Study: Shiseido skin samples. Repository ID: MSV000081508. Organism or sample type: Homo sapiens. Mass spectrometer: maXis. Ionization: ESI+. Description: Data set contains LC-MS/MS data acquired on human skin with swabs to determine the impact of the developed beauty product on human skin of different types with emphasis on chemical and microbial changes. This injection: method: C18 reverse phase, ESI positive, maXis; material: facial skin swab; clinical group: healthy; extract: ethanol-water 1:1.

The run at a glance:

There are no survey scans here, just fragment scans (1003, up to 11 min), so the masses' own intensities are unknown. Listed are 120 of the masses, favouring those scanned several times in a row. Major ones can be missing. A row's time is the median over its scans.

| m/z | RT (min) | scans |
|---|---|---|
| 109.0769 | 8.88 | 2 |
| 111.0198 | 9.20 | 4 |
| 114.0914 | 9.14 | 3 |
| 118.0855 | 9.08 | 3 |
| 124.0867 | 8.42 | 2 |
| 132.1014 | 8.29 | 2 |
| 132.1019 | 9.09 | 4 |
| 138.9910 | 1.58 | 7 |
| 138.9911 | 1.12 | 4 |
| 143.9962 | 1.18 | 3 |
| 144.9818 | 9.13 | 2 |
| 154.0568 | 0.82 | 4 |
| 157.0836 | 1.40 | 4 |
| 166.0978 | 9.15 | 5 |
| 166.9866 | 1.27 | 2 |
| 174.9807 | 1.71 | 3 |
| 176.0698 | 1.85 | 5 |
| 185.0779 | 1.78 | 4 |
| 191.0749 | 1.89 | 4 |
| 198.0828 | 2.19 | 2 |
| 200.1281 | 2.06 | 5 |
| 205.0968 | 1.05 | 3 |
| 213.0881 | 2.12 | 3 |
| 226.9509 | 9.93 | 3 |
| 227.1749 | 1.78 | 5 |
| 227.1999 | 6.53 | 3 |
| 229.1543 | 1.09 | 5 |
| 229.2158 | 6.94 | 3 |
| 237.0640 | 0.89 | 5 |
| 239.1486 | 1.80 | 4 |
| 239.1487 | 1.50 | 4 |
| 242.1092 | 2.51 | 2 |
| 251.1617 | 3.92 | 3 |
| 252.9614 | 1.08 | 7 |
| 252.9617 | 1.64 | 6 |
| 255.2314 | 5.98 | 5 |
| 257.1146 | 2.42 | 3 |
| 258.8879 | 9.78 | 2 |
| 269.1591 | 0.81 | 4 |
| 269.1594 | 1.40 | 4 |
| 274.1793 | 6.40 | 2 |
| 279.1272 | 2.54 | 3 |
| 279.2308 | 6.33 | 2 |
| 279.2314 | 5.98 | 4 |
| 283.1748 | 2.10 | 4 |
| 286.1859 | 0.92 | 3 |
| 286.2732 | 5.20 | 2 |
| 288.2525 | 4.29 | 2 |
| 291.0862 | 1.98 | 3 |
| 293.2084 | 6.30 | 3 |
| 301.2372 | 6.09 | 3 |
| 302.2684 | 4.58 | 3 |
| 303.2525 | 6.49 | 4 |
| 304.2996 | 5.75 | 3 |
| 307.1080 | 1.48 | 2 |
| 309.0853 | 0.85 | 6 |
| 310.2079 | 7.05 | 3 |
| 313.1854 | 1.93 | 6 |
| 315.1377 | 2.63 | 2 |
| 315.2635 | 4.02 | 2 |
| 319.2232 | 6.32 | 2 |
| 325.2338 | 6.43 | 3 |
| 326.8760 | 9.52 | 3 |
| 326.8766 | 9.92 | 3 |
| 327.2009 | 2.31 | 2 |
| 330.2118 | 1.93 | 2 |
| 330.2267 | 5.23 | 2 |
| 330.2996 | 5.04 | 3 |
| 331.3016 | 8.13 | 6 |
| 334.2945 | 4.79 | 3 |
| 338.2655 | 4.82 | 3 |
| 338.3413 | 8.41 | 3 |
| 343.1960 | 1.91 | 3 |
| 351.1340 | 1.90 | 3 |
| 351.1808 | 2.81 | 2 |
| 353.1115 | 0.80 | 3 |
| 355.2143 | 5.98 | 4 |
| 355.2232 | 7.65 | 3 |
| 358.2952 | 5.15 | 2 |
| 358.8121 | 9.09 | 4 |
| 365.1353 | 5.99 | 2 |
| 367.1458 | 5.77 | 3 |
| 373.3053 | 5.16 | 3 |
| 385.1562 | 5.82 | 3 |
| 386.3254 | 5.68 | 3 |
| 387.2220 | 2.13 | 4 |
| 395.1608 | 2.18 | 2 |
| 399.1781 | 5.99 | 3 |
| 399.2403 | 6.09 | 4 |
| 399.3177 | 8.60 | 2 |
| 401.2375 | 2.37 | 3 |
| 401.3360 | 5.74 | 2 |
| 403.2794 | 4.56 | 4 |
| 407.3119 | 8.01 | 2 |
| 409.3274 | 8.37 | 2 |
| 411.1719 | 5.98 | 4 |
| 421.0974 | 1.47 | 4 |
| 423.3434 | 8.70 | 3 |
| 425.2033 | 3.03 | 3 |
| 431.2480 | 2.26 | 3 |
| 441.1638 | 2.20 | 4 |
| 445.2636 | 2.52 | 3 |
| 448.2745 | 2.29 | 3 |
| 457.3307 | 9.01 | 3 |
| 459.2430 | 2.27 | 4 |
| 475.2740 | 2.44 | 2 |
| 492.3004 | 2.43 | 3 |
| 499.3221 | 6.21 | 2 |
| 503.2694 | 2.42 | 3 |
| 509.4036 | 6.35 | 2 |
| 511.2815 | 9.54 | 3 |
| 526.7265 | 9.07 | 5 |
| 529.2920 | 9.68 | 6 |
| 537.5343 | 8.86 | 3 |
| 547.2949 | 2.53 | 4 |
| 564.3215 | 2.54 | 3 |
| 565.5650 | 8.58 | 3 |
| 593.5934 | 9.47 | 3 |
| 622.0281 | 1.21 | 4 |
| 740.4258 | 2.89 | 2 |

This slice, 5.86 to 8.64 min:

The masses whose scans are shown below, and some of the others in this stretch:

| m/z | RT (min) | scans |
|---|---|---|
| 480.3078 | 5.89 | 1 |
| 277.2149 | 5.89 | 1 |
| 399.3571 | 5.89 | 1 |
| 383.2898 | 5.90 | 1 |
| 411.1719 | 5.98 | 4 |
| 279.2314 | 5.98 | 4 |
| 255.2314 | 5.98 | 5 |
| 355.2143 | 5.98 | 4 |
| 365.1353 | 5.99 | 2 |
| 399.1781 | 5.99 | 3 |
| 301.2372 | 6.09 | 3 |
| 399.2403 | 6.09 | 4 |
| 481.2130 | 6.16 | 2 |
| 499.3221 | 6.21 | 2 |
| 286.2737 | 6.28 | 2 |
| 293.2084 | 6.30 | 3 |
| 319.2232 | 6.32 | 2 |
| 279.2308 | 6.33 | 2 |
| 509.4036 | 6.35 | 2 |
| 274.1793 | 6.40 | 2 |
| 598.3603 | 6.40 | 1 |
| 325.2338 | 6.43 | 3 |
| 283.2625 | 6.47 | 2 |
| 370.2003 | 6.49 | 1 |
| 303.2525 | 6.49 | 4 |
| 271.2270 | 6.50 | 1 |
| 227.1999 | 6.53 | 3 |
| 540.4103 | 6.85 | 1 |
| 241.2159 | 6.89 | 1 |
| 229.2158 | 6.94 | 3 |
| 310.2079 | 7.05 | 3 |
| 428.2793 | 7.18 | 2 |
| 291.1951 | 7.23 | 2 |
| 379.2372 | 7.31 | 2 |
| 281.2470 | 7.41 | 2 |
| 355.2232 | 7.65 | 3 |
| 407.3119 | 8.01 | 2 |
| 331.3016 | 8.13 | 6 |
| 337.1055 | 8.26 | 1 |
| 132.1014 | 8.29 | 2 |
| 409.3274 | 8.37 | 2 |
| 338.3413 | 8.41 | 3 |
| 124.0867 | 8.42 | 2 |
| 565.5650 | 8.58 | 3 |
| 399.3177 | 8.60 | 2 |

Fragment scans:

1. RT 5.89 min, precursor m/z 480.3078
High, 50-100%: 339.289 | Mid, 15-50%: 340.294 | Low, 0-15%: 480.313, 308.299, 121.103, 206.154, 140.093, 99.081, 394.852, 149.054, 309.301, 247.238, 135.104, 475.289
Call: Fragments are those of a lysophosphatidylethanolamine. Mass fits LPE 18:1, C23H46NO7P, as [M+H]+. The chain is known only by its carbons and double bonds.
Assigned peaks:
- 121.103: C9H13+
- 206.154: C13H20NO+
- 339.289: C21H39O3+
- 480.313: precursor

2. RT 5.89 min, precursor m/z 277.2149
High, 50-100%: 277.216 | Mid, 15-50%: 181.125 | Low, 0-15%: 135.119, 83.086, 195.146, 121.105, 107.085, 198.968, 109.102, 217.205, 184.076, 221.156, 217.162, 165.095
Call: Fragments with one fitting formula: 135.119 C10H15+, 83.086 C6H11+.

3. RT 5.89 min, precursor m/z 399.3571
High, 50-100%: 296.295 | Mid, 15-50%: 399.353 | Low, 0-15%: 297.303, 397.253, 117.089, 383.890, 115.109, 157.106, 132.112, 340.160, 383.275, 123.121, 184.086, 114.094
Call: Likely formula C23H46N2O3 ([M+H]+, ion C23H47N2O3+). Likely class: Carboxylic acids and derivatives.
Chance of each structure for C23H46N2O3 [M+H]+:
- pendecamaine, CCCCCCCCCCCCCCCC(=O)NCCC[N+](C)(C)CC(=O)[O-], p=0.47
- other, p=0.53
Assigned peaks:
- 296.295: C19H38NO+

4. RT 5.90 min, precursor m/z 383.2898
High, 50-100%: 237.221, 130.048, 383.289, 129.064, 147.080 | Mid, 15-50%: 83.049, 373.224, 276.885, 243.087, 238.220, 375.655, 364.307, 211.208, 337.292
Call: Tentative composition C21H39N2O4+.
Assigned peaks:
- 83.049: C5H7O+
- 129.064: C5H9N2O2+
- 130.048: C5H8NO3+
- 147.080: C10H11O+
- 211.208: C14H27O+
- 237.221: C16H29O+
- 383.289: precursor

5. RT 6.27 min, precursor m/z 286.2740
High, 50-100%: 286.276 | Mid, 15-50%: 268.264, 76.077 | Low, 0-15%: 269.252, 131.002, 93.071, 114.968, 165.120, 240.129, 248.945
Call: The ion is C17H36NO2+.
Chance of each structure for C17H35NO2 [M+H]+:
- N-(3-hydroxypropyl)tetradecanamide, CCCCCCCCCCCCCC(=O)NCCCO, p=0.20
- N-(2-hydroxypropyl)tetradecanamide, CCCCCCCCCCCCCC(=O)NCC(C)O, p=0.09
- other, p=0.71
Assigned peaks:
- 76.077: C3H10NO+
- 93.071: C7H9+
- 268.264: C17H34NO+
- 286.276: precursor

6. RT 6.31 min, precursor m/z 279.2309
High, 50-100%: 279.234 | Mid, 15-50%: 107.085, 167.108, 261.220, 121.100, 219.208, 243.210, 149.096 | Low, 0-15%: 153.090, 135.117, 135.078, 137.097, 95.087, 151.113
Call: The ion is C18H31O2+.
Assigned peaks:
- 95.087: C7H11+
- 107.085: C8H11+
- 121.100: C9H13+
- 135.117: C10H15+
- 137.097: C9H13O+
- 149.096: C10H13O+
- 151.113: C10H15O+
- 153.090: C9H13O2+
- 167.108: C10H15O2+
- 219.208: C16H27+
- 243.210: C18H27+
- 261.220: C18H29O+
- 279.234: precursor

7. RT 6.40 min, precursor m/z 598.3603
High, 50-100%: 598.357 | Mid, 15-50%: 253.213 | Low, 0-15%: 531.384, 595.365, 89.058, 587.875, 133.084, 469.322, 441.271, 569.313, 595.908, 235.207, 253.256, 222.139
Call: Mass differences fit C5H7NO3 to 469.322. Fragments with one fitting formula: 89.058 C4H9O2+.

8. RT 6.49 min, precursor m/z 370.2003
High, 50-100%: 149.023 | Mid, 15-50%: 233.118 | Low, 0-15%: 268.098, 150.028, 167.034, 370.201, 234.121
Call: The ion is C22H28NO4+. Likely class: Benzene and substituted derivatives.
Assigned peaks:
- 149.023: C8H5O3+
- 167.034: C8H7O4+
- 233.118: C14H17O3+
- 268.098: C16H14NO3+
- 370.201: precursor

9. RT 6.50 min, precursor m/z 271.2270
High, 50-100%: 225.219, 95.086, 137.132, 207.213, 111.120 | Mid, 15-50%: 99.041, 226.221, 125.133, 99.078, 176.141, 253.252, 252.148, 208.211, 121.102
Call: Tentative composition C16H31O3+.

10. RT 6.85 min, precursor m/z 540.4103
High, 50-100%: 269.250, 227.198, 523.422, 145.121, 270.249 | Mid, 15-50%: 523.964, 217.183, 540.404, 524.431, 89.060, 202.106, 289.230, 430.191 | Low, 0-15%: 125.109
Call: Fragments with one fitting formula: 125.109 C7H13N2+, 89.060 C4H9O2+.

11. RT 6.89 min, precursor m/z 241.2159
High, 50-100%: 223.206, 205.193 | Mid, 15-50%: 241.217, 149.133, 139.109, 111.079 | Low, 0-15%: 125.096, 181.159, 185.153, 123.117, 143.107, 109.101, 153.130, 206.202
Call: Likely formula C15H28O2 ([M+H]+, ion C15H29O2+).
Assigned peaks:
- 109.101: C8H13+
- 111.079: C7H11O+
- 123.117: C9H15+
- 125.096: C8H13O+
- 143.107: C8H15O2+
- 181.159: C12H21O+
- 185.153: C11H21O2+
- 205.193: C15H25+
- 223.206: C15H27O+
- 241.217: precursor

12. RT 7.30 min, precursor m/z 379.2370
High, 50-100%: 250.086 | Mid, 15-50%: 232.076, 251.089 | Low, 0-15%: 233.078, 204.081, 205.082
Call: Best structure, with high confidence: Octocrylene, CCCCC(CC)COC(=O)C(C#N)=C(c1ccccc1)c1ccccc1 (C24H27NO2, [M+NH4]+). Likely class: Benzene and substituted derivatives.
Chance of each structure for C24H27NO2 [M+NH4]+:
- Octocrylene, CCCCC(CC)COC(=O)C(C#N)=C(c1ccccc1)c1ccccc1, p=0.92
- other, p=0.08
Assigned peaks:
- 204.081: C15H10N+
- 250.086: C16H12NO2+

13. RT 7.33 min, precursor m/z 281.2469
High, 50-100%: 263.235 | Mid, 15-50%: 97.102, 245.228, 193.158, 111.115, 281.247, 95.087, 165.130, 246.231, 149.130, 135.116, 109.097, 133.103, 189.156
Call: The ion is C18H33O2+. Likely class: Fatty Acyls.
Assigned peaks:
- 95.087: C7H11+
- 97.102: C7H13+
- 111.115: C8H15+
- 133.103: C10H13+
- 135.116: C10H15+
- 193.158: C13H21O+
- 245.228: C18H29+
- 263.235: C18H31O+
- 281.247: precursor

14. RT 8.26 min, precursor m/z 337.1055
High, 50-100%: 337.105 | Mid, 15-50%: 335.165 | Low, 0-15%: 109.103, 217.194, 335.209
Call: Tentative composition C18H18NaO5+.

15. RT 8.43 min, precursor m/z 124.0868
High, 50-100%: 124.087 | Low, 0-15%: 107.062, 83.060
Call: The ion is C6H10N3+.
Assigned peaks:
- 83.060: C4H7N2+
- 107.062: C6H7N2+
- 124.087: precursor

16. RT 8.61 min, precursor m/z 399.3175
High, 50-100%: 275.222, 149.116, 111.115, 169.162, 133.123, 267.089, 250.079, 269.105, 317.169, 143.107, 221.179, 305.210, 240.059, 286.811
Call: Fragments with one fitting formula: 149.116 C7H17O3+, 133.123 C7H17O2+.

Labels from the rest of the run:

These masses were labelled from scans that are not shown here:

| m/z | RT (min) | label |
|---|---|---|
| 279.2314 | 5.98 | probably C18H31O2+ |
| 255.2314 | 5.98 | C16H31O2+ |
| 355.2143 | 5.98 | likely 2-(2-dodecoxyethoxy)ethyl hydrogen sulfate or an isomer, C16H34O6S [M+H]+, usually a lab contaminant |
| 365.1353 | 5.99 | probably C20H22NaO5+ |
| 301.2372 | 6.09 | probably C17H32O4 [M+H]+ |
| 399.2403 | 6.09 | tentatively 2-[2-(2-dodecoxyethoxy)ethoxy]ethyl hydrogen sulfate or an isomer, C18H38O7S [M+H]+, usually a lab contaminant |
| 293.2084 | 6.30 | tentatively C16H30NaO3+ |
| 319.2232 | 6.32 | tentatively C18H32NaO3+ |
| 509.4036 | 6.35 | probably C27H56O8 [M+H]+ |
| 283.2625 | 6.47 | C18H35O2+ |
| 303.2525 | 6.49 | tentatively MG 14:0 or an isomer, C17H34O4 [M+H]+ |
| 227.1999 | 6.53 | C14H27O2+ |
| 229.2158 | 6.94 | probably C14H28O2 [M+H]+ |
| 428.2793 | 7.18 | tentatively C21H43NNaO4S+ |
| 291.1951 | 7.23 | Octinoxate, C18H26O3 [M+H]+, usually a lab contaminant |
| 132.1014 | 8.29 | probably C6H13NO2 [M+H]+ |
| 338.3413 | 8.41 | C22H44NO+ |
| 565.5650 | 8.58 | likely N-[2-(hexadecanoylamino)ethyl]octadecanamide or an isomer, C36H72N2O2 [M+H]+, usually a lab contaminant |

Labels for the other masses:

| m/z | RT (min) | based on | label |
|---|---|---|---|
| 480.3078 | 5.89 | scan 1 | LPE 18:1, C23H46NO7P [M+H]+ |
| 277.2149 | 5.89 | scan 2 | unassigned |
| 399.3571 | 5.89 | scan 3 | probably C23H46N2O3 [M+H]+ |
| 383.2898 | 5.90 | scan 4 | tentatively C21H39N2O4+ |
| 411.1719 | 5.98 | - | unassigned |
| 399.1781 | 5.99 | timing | probably [M+2Na-H]+ of the molecule that gives 355.2143 (likely 2-(2-dodecoxyethoxy)ethyl hydrogen sulfate or an isomer), usually a lab contaminant |
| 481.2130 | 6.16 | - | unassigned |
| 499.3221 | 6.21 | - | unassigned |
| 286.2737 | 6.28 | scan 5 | C17H36NO2+ |
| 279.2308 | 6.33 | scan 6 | C18H31O2+ |
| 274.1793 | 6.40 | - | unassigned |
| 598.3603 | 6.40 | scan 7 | unassigned |
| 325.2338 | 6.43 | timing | probably [M+Na]+ of the molecule that gives 303.2525 (tentatively MG 14:0 or an isomer) |
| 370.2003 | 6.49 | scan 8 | C22H28NO4+ |
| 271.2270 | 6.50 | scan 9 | tentatively C16H31O3+ |
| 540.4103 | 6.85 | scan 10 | unassigned |
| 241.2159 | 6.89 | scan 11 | probably C15H28O2 [M+H]+ |
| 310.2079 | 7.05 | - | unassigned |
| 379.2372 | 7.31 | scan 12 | Octocrylene, C24H27NO2 [M+NH4]+, usually a lab contaminant |
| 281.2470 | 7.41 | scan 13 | C18H33O2+ |
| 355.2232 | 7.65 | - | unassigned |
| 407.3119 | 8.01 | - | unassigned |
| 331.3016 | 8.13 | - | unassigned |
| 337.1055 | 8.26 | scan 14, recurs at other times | tentatively C18H18NaO5+ (perhaps background, or a peak's tail) |
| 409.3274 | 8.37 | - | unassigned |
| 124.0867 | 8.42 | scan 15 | C6H10N3+ |
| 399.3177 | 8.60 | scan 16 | unassigned |

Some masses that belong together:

- At 5.98 min, 2 masses probably come from one molecule, likely 2-(2-dodecoxyethoxy)ethyl hydrogen sulfate or an isomer (C16H34O6S), usually a lab contaminant: 355.2143 [M+H]+ and 399.1781 [M+2Na-H]+.
- At 6.49 min, 2 masses probably come from one molecule, tentatively MG 14:0 or an isomer (C17H34O4): 303.2525 [M+H]+ and 325.2338 [M+Na]+.